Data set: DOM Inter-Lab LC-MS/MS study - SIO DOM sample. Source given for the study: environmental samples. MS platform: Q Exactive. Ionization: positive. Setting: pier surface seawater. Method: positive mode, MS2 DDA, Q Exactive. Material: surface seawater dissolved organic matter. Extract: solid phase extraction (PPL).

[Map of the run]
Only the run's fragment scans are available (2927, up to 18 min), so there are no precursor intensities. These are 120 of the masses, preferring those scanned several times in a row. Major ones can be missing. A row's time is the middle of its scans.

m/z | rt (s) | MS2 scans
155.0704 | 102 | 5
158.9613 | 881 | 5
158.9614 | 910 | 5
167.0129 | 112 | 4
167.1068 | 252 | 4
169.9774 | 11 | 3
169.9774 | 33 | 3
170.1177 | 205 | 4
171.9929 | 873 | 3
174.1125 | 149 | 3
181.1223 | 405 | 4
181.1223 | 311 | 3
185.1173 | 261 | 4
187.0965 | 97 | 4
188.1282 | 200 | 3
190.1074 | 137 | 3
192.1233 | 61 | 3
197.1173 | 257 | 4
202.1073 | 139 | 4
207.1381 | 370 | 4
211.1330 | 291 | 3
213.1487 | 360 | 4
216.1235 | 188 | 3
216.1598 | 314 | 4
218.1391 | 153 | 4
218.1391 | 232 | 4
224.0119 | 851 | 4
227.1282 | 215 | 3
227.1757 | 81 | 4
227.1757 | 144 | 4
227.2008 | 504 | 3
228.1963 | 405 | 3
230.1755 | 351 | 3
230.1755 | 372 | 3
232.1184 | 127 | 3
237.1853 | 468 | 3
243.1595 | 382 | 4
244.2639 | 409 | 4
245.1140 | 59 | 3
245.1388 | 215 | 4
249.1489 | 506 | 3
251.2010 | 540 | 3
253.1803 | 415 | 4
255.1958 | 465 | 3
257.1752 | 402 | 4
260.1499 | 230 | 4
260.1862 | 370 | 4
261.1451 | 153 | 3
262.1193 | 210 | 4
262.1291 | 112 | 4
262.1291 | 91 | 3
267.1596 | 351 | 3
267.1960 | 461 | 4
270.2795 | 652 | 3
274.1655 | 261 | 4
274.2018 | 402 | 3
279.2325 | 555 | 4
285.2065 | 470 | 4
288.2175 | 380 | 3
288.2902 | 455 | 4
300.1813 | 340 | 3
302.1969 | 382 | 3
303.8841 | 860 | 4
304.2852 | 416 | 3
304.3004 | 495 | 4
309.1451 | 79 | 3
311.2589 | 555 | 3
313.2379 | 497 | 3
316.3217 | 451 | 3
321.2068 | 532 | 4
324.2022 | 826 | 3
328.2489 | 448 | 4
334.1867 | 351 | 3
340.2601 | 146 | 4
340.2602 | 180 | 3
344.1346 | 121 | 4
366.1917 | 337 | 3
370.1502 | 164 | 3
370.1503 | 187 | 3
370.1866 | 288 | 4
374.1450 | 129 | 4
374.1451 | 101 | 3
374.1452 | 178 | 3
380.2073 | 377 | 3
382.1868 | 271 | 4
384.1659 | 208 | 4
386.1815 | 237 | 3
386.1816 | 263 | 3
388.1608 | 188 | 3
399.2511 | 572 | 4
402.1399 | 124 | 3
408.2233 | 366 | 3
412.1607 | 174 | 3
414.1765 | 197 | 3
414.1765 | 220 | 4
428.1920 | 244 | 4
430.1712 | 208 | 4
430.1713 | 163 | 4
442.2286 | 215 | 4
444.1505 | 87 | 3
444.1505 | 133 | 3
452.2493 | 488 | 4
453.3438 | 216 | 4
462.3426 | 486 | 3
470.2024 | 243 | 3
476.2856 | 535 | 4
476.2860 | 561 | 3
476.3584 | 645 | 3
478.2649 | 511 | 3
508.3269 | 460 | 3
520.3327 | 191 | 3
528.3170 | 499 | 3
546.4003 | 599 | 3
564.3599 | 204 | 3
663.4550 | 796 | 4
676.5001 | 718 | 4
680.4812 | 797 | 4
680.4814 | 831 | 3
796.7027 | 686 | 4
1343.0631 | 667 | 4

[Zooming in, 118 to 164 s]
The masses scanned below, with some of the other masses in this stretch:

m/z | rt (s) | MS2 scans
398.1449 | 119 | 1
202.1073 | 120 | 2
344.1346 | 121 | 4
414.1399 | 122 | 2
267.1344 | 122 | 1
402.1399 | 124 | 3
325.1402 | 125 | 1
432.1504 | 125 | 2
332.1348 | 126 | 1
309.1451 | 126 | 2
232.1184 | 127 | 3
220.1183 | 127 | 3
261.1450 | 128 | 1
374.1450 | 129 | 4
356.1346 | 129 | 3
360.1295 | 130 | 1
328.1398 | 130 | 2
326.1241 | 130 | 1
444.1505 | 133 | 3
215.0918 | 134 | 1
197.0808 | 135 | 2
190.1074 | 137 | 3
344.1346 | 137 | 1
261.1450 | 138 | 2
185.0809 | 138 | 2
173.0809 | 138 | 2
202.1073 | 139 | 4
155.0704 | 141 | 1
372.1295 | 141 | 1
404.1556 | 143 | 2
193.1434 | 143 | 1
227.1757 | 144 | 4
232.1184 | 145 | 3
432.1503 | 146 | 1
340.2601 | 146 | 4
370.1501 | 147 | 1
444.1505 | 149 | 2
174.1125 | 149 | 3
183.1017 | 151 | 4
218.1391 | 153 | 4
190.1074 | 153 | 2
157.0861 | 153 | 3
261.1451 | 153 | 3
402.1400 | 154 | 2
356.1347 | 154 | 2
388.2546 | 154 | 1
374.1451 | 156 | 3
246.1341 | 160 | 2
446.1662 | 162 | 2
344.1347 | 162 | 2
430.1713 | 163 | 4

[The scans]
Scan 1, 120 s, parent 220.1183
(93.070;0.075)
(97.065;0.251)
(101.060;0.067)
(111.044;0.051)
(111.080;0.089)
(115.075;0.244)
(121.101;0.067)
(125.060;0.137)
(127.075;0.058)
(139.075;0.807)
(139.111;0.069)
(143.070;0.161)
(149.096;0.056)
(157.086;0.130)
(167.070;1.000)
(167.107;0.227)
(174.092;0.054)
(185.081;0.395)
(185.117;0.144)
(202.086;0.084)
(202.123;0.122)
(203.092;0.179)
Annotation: Composition C9H18NO5+; not identified further.
Fragment ions: 93.070 = C7H9+; 97.065 = C6H9O+ (loss of C3H9NO4); 101.060 = C5H9O2+ (loss of C4H9NO3); 111.044 = C6H7O2+; 111.080 = C7H11O+ (loss of C2H7NO4); 115.075 = C6H11O2+ (loss of C3H7NO3); 125.060 = C7H9O2+; 127.075 = C7H11O2+ (loss of C2H7NO3); 139.075 = C8H11O2+; 143.070 = C7H11O3+ (loss of C2H7NO2); 157.086 = C8H13O3+ (loss of CH5NO2); 167.070 = C9H11O3+ (loss of 2 H2O + NH3); 185.081 = C9H13O4+ (loss of H2O + NH3); 203.092 = C9H15O5+ (loss of NH3)

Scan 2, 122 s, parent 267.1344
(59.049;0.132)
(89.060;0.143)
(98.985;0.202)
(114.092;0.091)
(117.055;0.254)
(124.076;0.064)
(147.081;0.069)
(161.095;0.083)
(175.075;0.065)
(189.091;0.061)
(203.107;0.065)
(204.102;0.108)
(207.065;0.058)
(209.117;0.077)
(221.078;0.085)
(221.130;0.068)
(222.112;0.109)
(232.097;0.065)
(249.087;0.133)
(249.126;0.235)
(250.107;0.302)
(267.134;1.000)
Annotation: Composition C13H19N2O4+; not identified further.
Fragment ions: 59.049 = C3H7O+; 89.060 = C4H9O2+ (loss of C9H10N2O2); 114.092 = C6H12NO+ (loss of C7H7NO3); 117.055 = C5H9O3+ (loss of C8H10N2O); 124.076 = C7H10NO+ (loss of C6H9NO3); 147.081 = C10H11O+ (loss of C3H8N2O3); 161.095 = C11H13O+ (loss of C2H6N2O3); 175.075 = C11H11O2+ (loss of C2H8N2O2); 189.091 = C12H13O2+ (loss of CH6N2O2); 204.102 = C12H14NO2+ (loss of CH5NO2); 207.065 = C11H11O4+ (loss of C2H8N2); 209.117 = C12H17O3+ (loss of CH2N2O); 221.130 = C12H17N2O2+ (loss of CH2O2); 222.112 = C12H16NO3+ (loss of CH3NO); 232.097 = C13H14NO3+ (loss of H2O + NH3); 250.107 = C13H16NO4+ (loss of NH3); 267.134 = C13H19N2O4+ precursor

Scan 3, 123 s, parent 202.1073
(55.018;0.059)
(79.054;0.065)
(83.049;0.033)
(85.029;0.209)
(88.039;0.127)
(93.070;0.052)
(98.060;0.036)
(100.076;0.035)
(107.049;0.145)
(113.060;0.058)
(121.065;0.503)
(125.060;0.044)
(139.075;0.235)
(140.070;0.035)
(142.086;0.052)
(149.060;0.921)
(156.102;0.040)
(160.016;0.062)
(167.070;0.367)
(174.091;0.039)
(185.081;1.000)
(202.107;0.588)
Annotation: Composition C9H16NO4+; not identified further.
Fragment ions: 55.018 = C3H3O+ (loss of C6H13NO3); 79.054 = C6H7+ (loss of C3H9NO4); 85.029 = C4H5O2+ (loss of C5H11NO2); 88.039 = C3H6NO2+ (loss of C6H10O2); 93.070 = C7H9+ (loss of C2H7NO4); 107.049 = C7H7O+; 113.060 = C6H9O2+ (loss of C3H7NO2); 121.065 = C8H9O+; 125.060 = C7H9O2+ (loss of C2H7NO2); 139.075 = C8H11O2+ (loss of CH5NO2); 142.086 = C7H12NO2+ (loss of C2H4O2); 149.060 = C9H9O2+ (loss of 2 H2O + NH3); 156.102 = C8H14NO2+ (loss of CH2O2); 167.070 = C9H11O3+ (loss of H2O + NH3); 185.081 = C9H13O4+ (loss of NH3); 202.107 = C9H16NO4+ precursor

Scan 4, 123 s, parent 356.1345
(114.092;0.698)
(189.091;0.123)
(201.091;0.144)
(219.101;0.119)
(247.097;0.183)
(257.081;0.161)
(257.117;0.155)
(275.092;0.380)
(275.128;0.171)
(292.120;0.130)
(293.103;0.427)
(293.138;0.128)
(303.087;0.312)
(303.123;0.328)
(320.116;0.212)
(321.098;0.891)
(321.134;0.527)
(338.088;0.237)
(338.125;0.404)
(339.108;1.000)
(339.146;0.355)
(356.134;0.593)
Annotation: Composition C16H22NO8+; not identified further.
Fragment ions: 114.092 = C6H12NO+; 189.091 = C12H13O2+ (loss of C4H9NO6); 201.091 = C13H13O2+ (loss of C3H9NO6); 219.101 = C13H15O3+ (loss of C3H7NO5); 247.097 = C14H15O4+ (loss of C2H7NO4); 257.081 = C15H13O4+; 275.092 = C15H15O5+; 293.103 = C15H17O6+ (loss of CH5NO2); 303.087 = C16H15O6+ (loss of 2 H2O + NH3); 321.098 = C16H17O7+ (loss of H2O + NH3); 338.125 = C16H20NO7+ (loss of H2O); 339.108 = C16H19O8+ (loss of NH3); 356.134 = C16H22NO8+ precursor

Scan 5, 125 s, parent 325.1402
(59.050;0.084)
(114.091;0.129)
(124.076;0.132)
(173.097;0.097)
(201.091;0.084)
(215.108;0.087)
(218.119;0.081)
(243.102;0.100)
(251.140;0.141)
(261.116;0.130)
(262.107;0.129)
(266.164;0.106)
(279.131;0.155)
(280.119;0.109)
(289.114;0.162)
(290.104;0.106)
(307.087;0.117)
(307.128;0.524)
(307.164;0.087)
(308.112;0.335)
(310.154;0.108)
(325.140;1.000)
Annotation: Composition C15H21N2O6+; not identified further.
Fragment ions: 59.050 = C3H7O+; 114.091 = C6H12NO+; 124.076 = C7H10NO+; 173.097 = C12H13O+ (loss of C3H8N2O5); 201.091 = C13H13O2+ (loss of C2H8N2O4); 215.108 = C14H15O2+ (loss of CH6N2O4); 251.140 = C13H19N2O3+ (loss of C2H2O3); 262.107 = C14H16NO4+ (loss of CH5NO2); 280.119 = C14H18NO5+ (loss of CH3NO); 307.128 = C15H19N2O5+ (loss of H2O); 308.112 = C15H18NO6+ (loss of NH3); 325.140 = C15H21N2O6+ precursor

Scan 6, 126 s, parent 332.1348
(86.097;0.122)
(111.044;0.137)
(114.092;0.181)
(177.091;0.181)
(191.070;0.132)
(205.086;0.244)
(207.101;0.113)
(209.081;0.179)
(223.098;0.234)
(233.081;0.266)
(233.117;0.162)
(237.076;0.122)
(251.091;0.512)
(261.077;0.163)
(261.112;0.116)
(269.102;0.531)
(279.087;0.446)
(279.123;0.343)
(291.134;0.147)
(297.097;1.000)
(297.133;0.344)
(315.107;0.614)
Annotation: Likely formula C14H18O8 ([M+NH4]+, ion C14H22NO8+).
Fragment ions: 111.044 = C6H7O2+; 177.091 = C11H13O2+ (loss of C3H9NO6); 191.070 = C11H11O3+; 205.086 = C12H13O3+; 209.081 = C11H13O4+ (loss of C3H9NO4); 223.098 = C12H15O4+ (loss of C2H7NO4); 233.081 = C13H13O4+; 237.076 = C12H13O5+; 251.091 = C13H15O5+; 261.077 = C14H13O5+; 269.102 = C13H17O6+ (loss of CH5NO2); 279.087 = C14H15O6+ (loss of 2 H2O + NH3); 297.097 = C14H17O7+ (loss of H2O + NH3); 315.107 = C14H19O8+ (loss of NH3)

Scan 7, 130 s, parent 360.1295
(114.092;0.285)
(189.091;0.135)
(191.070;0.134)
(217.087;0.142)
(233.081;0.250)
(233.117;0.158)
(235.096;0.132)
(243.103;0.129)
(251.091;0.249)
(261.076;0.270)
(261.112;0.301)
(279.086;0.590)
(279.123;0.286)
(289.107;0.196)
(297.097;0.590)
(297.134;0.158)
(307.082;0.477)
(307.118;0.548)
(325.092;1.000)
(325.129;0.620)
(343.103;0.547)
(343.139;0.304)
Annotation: Composition C15H22NO9+; not identified further.
Fragment ions: 189.091 = C12H13O2+ (loss of C3H9NO7); 191.070 = C11H11O3+ (loss of C4H11NO6); 217.087 = C13H13O3+; 233.081 = C13H13O4+; 233.117 = C14H17O3+ (loss of CH5NO6); 235.096 = C13H15O4+ (loss of C2H7NO5); 251.091 = C13H15O5+ (loss of C2H7NO4); 261.076 = C14H13O5+; 279.086 = C14H15O6+; 297.097 = C14H17O7+ (loss of CH5NO2); 307.082 = C15H15O7+ (loss of 2 H2O + NH3); 325.092 = C15H17O8+ (loss of H2O + NH3); 343.103 = C15H19O9+ (loss of NH3)

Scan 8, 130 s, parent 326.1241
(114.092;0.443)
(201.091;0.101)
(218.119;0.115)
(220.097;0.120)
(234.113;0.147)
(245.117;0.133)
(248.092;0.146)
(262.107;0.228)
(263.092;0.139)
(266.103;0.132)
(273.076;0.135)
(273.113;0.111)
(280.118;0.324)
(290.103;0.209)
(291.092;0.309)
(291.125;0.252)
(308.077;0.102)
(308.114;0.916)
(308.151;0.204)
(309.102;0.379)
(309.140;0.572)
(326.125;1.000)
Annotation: Composition C15H20NO7+; not identified further.
Fragment ions: 114.092 = C6H12NO+; 201.091 = C13H13O2+ (loss of C2H7NO5); 218.119 = C13H16NO2+ (loss of C2H4O5); 220.097 = C12H14NO3+ (loss of C3H6O4); 234.113 = C13H16NO3+ (loss of C2H4O4); 248.092 = C13H14NO4+ (loss of C2H6O3); 262.107 = C14H16NO4+ (loss of CH2O2 + H2O); 263.092 = C14H15O5+ (loss of CH5NO2); 266.103 = C13H16NO5+ (loss of C2H4O2); 273.076 = C15H13O5+ (loss of 2 H2O + NH3); 280.118 = C14H18NO5+ (loss of CH2O2); 290.103 = C15H16NO5+ (loss of 2 H2O); 308.114 = C15H18NO6+ (loss of H2O); 326.125 = C15H20NO7+ precursor

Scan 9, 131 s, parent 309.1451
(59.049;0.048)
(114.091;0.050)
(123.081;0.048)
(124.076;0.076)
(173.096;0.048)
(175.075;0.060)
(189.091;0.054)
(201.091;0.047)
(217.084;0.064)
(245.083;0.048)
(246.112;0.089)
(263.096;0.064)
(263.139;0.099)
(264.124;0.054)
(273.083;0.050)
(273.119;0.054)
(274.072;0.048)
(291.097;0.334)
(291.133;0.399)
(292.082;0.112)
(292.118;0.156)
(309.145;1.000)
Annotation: Composition C15H21N2O5+; not identified further. This scan alone may not settle the call.
Fragment ions: 59.049 = C3H7O+; 114.091 = C6H12NO+ (loss of C9H9NO4); 124.076 = C7H10NO+ (loss of C8H11NO4); 173.096 = C12H13O+ (loss of C3H8N2O4); 175.075 = C11H11O2+ (loss of C4H10N2O3); 189.091 = C12H13O2+ (loss of C3H8N2O3); 201.091 = C13H13O2+ (loss of C2H8N2O3); 246.112 = C14H16NO3+ (loss of CH5NO2); 263.139 = C14H19N2O3+ (loss of CH2O2); 264.124 = C14H18NO4+ (loss of CH3NO); 291.133 = C15H19N2O4+ (loss of H2O); 292.118 = C15H18NO5+ (loss of NH3); 309.145 = C15H21N2O5+ precursor

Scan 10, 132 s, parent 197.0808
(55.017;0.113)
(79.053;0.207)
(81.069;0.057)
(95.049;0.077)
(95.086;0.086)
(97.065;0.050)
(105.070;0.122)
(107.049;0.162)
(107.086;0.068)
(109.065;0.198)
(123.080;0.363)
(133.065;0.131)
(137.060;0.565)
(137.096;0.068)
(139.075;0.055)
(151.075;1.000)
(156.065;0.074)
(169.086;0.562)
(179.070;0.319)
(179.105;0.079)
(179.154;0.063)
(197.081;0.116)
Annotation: Composition C10H13O4+; not identified further.
Fragment ions: 55.017 = C3H3O+ (loss of C7H10O3); 79.053 = C6H7+ (loss of C4H6O4); 81.069 = C6H9+ (loss of C4H4O4); 95.049 = C6H7O+ (loss of C4H6O3); 95.086 = C7H11+ (loss of C3H2O4); 97.065 = C6H9O+ (loss of C4H4O3); 105.070 = C8H9+ (loss of C2H4O4); 107.049 = C7H7O+ (loss of C3H6O3); 107.086 = C8H11+ (loss of C2H2O4); 109.065 = C7H9O+ (loss of C3H4O3); 133.065 = C9H9O+ (loss of CH2O2 + H2O); 137.060 = C8H9O2+ (loss of C2H4O2); 139.075 = C8H11O2+ (loss of C2H2O2); 151.075 = C9H11O2+ (loss of CH2O2); 169.086 = C9H13O3+ (loss of CO); 179.070 = C10H11O3+ (loss of H2O); 197.081 = C10H13O4+ precursor

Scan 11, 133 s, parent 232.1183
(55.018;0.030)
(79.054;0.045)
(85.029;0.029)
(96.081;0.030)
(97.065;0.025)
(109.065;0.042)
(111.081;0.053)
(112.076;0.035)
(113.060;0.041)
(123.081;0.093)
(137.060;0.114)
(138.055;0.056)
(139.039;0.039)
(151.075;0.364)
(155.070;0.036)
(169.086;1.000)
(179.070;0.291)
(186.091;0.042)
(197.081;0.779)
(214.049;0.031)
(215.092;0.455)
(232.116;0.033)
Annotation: Composition C10H18NO5+; not identified further.
Fragment ions: 79.054 = C6H7+ (loss of C4H11NO5); 109.065 = C7H9O+ (loss of C3H9NO4); 111.081 = C7H11O+ (loss of C3H7NO4); 113.060 = C6H9O2+ (loss of C4H9NO3); 137.060 = C8H9O2+; 151.075 = C9H11O2+; 169.086 = C9H13O3+ (loss of CH5NO2); 179.070 = C10H11O3+ (loss of 2 H2O + NH3); 197.081 = C10H13O4+ (loss of H2O + NH3); 215.092 = C10H15O5+ (loss of NH3); 232.116 = C10H18NO5+ precursor

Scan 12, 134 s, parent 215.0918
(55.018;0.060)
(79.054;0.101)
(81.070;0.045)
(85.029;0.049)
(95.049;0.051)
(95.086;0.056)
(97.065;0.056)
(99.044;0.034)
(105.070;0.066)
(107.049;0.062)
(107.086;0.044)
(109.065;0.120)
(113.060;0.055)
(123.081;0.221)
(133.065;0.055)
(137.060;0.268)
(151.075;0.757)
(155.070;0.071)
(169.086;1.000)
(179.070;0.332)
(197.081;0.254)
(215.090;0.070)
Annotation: Composition C10H15O5+; not identified further.
Fragment ions: 55.018 = C3H3O+ (loss of C7H12O4); 79.054 = C6H7+ (loss of C4H8O5); 81.070 = C6H9+ (loss of C4H6O5); 85.029 = C4H5O2+ (loss of C6H10O3); 95.049 = C6H7O+ (loss of C4H8O4); 95.086 = C7H11+ (loss of C3H4O5); 97.065 = C6H9O+ (loss of C4H6O4); 105.070 = C8H9+ (loss of C2H6O5); 107.049 = C7H7O+ (loss of C3H8O4); 107.086 = C8H11+ (loss of C2H4O5); 109.065 = C7H9O+ (loss of C3H6O4); 113.060 = C6H9O2+ (loss of C4H6O3); 133.065 = C9H9O+; 137.060 = C8H9O2+ (loss of C2H6O3); 151.075 = C9H11O2+ (loss of CH2O2 + H2O); 155.070 = C8H11O3+ (loss of C2H4O2); 169.086 = C9H13O3+ (loss of CH2O2); 179.070 = C10H11O3+ (loss of 2 H2O); 197.081 = C10H13O4+ (loss of H2O); 215.090 = C10H15O5+ precursor

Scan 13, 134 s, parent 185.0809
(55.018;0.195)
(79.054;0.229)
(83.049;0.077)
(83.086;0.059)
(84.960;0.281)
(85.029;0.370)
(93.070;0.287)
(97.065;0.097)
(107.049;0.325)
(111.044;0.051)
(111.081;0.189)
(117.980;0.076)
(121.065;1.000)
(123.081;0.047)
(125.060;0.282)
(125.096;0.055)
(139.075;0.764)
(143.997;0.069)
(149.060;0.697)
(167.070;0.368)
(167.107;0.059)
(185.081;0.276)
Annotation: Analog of Hydroxyphenyllactic acid (O=C(O)C(O)Cc1ccc(O)cc1); mass difference +2.0157, +H2. Ion C9H13O4+, neutral C9H12O4. Treat the relationship as a lead only.
Fragment ions: 79.054 = C6H7+ (loss of C3H6O4); 83.086 = C6H11+ (loss of C3H2O4); 85.029 = C4H5O2+ (loss of C5H8O2); 93.070 = C7H9+ (loss of C2H4O4); 97.065 = C6H9O+ (loss of C3H4O3); 107.049 = C7H7O+ (loss of C2H6O3); 111.081 = C7H11O+ (loss of C2H2O3); 121.065 = C8H9O+ (loss of CH2O2 + H2O); 125.060 = C7H9O2+ (loss of C2H4O2); 139.075 = C8H11O2+ (loss of CH2O2); 149.060 = C9H9O2+ (loss of 2 H2O); 167.070 = C9H11O3+ (loss of H2O); 185.081 = C9H13O4+ precursor

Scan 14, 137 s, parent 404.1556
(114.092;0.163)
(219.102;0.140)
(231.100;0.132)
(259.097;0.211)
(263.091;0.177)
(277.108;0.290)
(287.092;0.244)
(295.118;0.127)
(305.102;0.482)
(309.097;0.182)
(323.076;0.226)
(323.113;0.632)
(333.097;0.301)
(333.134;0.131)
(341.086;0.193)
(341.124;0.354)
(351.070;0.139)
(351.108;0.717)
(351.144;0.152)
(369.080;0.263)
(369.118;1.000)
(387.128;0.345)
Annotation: Composition C17H26NO10+; not identified further.
Fragment ions: 219.102 = C13H15O3+ (loss of C4H11NO7); 259.097 = C15H15O4+; 263.091 = C14H15O5+; 277.108 = C15H17O5+; 287.092 = C16H15O5+; 295.118 = C15H19O6+ (loss of C2H7NO4); 305.102 = C16H17O6+; 309.097 = C15H17O7+; 323.076 = C15H15O8+; 323.113 = C16H19O7+; 333.097 = C17H17O7+; 341.086 = C15H17O9+; 341.124 = C16H21O8+ (loss of CH5NO2); 351.108 = C17H19O8+ (loss of 2 H2O + NH3); 369.118 = C17H21O9+ (loss of H2O + NH3); 387.128 = C17H23O10+ (loss of NH3)

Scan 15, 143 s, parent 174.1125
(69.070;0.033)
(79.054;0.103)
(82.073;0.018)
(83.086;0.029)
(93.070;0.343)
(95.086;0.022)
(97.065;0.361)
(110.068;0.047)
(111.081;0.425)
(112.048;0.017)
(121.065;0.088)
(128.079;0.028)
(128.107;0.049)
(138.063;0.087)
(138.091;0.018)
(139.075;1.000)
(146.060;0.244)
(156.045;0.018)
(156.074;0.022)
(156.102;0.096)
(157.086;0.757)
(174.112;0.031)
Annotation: Composition C8H16NO3+; not identified further.
Fragment ions: 79.054 = C6H7+; 93.070 = C7H9+; 97.065 = C6H9O+ (loss of C2H7NO2); 111.081 = C7H11O+ (loss of CH5NO2); 121.065 = C8H9O+ (loss of 2 H2O + NH3); 139.075 = C8H11O2+ (loss of H2O + NH3); 156.102 = C8H14NO2+ (loss of H2O); 157.086 = C8H13O3+ (loss of NH3); 174.112 = C8H16NO3+ precursor

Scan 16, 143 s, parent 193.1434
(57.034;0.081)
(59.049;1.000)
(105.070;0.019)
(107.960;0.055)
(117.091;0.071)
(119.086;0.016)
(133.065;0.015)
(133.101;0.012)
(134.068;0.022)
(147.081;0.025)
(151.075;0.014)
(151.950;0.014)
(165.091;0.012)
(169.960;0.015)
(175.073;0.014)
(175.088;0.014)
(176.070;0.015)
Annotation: Likely formula C9H20O4 ([M+H]+, ion C9H21O4+).
Chance of each structure for C9H20O4 [M+H]+: 2-[2-(2-hydroxypropoxy)propoxy]propan-1-ol, CC(O)COC(C)COC(C)CO: 35%; 3-[3-(3-hydroxypropoxy)propoxy]propan-1-ol, OCCCOCCCOCCCO: 5%; 1-[2-(2-hydroxypropoxy)propoxy]propan-2-ol, CC(O)COCC(C)OCC(C)O: 3%; something else: 57%
Fragment ions: 57.034 = C3H5O+; 59.049 = C3H7O+ (loss of C6H14O3); 117.091 = C6H13O2+ (loss of C3H8O2)

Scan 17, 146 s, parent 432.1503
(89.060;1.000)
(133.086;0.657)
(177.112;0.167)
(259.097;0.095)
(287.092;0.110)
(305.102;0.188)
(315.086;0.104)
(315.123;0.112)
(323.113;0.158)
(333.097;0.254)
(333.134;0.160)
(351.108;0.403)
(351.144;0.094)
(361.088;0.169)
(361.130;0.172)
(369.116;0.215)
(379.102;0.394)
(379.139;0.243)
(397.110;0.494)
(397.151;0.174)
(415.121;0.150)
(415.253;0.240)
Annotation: Likely formula C18H22O11 ([M+NH4]+, ion C18H26NO11+).
Fragment ions: 89.060 = C4H9O2+; 133.086 = C6H13O3+; 177.112 = C8H17O4+; 259.097 = C15H15O4+; 287.092 = C16H15O5+; 305.102 = C16H17O6+; 315.086 = C17H15O6+; 323.113 = C16H19O7+ (loss of C2H7NO4); 333.097 = C17H17O7+; 351.108 = C17H19O8+; 379.102 = C18H19O9+ (loss of 2 H2O + NH3)

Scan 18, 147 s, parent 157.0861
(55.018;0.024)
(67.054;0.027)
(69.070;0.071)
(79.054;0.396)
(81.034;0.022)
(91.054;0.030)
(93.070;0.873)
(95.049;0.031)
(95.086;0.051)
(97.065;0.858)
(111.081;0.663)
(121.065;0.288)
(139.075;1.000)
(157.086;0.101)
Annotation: Composition C8H13O3+; not identified further.
Fragment ions: 69.070 = C5H9+ (loss of C3H4O3); 79.054 = C6H7+ (loss of C2H6O3); 93.070 = C7H9+ (loss of CH2O2 + H2O); 95.086 = C7H11+ (loss of CH2O3); 97.065 = C6H9O+ (loss of C2H4O2); 111.081 = C7H11O+ (loss of CH2O2); 121.065 = C8H9O+ (loss of 2 H2O); 139.075 = C8H11O2+ (loss of H2O); 157.086 = C8H13O3+ precursor

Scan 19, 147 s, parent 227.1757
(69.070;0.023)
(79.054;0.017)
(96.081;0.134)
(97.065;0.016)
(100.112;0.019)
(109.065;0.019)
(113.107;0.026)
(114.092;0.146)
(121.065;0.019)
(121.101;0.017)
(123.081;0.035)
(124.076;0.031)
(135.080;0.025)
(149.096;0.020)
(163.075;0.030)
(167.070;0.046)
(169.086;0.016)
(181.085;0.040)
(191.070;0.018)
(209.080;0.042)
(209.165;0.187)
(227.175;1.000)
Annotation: Composition C12H23N2O2+; not identified further.
Fragment ions: 69.070 = C5H9+ (loss of C7H14N2O2); 79.054 = C6H7+ (loss of C6H16N2O2); 96.081 = C6H10N+ (loss of C6H13NO2); 97.065 = C6H9O+ (loss of C6H14N2O); 100.112 = C6H14N+ (loss of C6H9NO2); 109.065 = C7H9O+ (loss of C5H14N2O); 113.107 = C6H13N2+ (loss of C6H10O2); 114.092 = C6H12NO+ (loss of C6H11NO); 121.065 = C8H9O+; 124.076 = C7H10NO+ (loss of C5H13NO); 135.080 = C9H11O+; 149.096 = C10H13O+; 209.165 = C12H21N2O+ (loss of H2O); 227.175 = C12H23N2O2+ precursor

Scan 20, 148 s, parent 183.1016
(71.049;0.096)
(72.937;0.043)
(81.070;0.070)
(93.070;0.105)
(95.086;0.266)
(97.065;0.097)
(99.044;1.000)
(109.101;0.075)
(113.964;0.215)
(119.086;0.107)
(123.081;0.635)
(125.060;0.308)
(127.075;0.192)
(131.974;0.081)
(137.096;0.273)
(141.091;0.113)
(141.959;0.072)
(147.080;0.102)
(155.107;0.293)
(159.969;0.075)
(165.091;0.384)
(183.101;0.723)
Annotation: Composition C10H15O3+; not identified further.
Fragment ions: 71.049 = C4H7O+ (loss of C6H8O2); 81.070 = C6H9+ (loss of C4H6O3); 93.070 = C7H9+ (loss of C3H6O3); 95.086 = C7H11+ (loss of C3H4O3); 97.065 = C6H9O+ (loss of C4H6O2); 99.044 = C5H7O2+ (loss of C5H8O); 109.101 = C8H13+ (loss of C2H2O3); 119.086 = C9H11+ (loss of CH2O2 + H2O); 125.060 = C7H9O2+ (loss of C3H6O); 127.075 = C7H11O2+ (loss of C3H4O); 137.096 = C9H13O+ (loss of CH2O2); 141.091 = C8H13O2+ (loss of C2H2O); 147.080 = C10H11O+ (loss of 2 H2O); 155.107 = C9H15O2+ (loss of CO); 165.091 = C10H13O2+ (loss of H2O); 183.101 = C10H15O3+ precursor

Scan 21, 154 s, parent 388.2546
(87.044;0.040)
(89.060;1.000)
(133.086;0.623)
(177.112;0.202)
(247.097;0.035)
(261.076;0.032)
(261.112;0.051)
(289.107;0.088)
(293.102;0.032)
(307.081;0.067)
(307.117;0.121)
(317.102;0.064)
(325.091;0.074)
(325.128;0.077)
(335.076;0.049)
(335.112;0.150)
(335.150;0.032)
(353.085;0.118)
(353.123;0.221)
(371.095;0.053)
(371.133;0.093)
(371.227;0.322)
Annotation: [M+NH4]+ of C16H34O9; best candidate, uncertain: Octaethylene glycol, OCCOCCOCCOCCOCCOCCOCCOCCO.
Chance of each structure for C16H34O9 [M+NH4]+: Octaethylene glycol, OCCOCCOCCOCCOCCOCCOCCOCCO: 61%; something else: 39%
Fragment ions: 89.060 = C4H9O2+; 133.086 = C6H13O3+; 177.112 = C8H17O4+; 371.227 = C16H35O9+ (loss of NH3)

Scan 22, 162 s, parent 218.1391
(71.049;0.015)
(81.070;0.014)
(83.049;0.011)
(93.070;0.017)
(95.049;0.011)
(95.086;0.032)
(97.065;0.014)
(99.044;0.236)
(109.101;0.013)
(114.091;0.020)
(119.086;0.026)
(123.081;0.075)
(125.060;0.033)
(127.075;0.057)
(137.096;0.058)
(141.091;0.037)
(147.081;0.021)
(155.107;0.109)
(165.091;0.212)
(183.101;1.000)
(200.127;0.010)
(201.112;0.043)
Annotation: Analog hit: 2-((1S)-1-Hydroxypentyl)-4-methoxy-2,3-dihydropyran-6-one | CCCCC(O)C1CC(OC)=CC(=O)O1 | [M+NH4]+ | delta -14.0157 | -CH2. That gives C10H16O4 ([M+NH4]+). The scaffold is a hypothesis.
Fragment ions: 71.049 = C4H7O+ (loss of C6H13NO3); 81.070 = C6H9+ (loss of C4H11NO4); 83.049 = C5H7O+ (loss of C5H13NO3); 95.049 = C6H7O+; 95.086 = C7H11+ (loss of C3H9NO4); 97.065 = C6H9O+ (loss of C4H11NO3); 99.044 = C5H7O2+ (loss of C5H13NO2); 109.101 = C8H13+ (loss of C2H7NO4); 119.086 = C9H11+; 127.075 = C7H11O2+ (loss of C3H9NO2); 137.096 = C9H13O+; 141.091 = C8H13O2+ (loss of C2H7NO2); 147.081 = C10H11O+; 155.107 = C9H15O2+ (loss of CH5NO2); 165.091 = C10H13O2+ (loss of 2 H2O + NH3); 183.101 = C10H15O3+ (loss of H2O + NH3); 201.112 = C10H17O4+ (loss of NH3)

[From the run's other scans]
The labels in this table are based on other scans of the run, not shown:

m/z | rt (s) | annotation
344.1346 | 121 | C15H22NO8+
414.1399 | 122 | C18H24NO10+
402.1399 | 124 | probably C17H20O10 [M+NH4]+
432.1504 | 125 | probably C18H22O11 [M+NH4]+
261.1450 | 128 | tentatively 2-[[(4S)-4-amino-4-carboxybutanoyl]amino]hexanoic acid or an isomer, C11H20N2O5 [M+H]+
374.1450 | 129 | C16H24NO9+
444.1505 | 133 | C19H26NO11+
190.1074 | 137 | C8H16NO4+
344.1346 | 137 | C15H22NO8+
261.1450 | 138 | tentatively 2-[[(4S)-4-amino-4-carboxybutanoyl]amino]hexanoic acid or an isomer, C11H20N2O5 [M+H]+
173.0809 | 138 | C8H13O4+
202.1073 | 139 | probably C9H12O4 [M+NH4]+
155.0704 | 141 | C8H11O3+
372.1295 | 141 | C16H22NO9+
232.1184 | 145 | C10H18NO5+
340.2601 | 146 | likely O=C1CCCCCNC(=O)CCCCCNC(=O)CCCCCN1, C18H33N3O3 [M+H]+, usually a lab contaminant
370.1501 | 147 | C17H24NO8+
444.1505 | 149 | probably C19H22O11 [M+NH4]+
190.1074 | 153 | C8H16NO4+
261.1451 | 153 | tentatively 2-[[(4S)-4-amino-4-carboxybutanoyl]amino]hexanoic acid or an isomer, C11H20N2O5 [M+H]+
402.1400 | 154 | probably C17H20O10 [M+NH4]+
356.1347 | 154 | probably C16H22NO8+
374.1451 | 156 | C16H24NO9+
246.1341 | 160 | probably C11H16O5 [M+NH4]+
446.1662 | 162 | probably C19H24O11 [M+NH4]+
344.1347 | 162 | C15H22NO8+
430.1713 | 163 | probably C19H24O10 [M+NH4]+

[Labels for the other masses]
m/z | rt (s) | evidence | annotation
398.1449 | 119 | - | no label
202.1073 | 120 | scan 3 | C9H16NO4+
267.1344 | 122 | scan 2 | C13H19N2O4+
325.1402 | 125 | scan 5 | C15H21N2O6+
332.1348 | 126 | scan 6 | probably C14H18O8 [M+NH4]+
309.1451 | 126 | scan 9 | probably C15H21N2O5+
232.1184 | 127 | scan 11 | C10H18NO5+
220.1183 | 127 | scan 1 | C9H18NO5+
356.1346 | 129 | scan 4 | C16H22NO8+
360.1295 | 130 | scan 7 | C15H22NO9+
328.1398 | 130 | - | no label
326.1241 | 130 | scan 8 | C15H20NO7+
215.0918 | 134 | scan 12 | C10H15O5+
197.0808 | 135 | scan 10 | C10H13O4+
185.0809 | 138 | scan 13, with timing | probably [M+H]+ of the molecule that gives 202.1073 (C9H12O4)
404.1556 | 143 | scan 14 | C17H26NO10+
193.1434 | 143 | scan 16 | probably C9H20O4 [M+H]+
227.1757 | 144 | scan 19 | C12H23N2O2+
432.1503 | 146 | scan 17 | probably C18H22O11 [M+NH4]+
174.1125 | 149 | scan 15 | C8H16NO3+
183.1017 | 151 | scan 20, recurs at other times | C10H15O3+ (perhaps background, or a peak's tail)
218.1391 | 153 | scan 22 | probably C10H16O4 [M+NH4]+
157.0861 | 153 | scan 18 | C8H13O3+
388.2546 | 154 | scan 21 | tentatively Octaethylene glycol, C16H34O9 [M+NH4]+, usually a lab contaminant

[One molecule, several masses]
- At 139 s, 2 masses probably come from one molecule, C9H12O4: 202.1073 [M+NH4]+ and 185.0809 [M+H]+.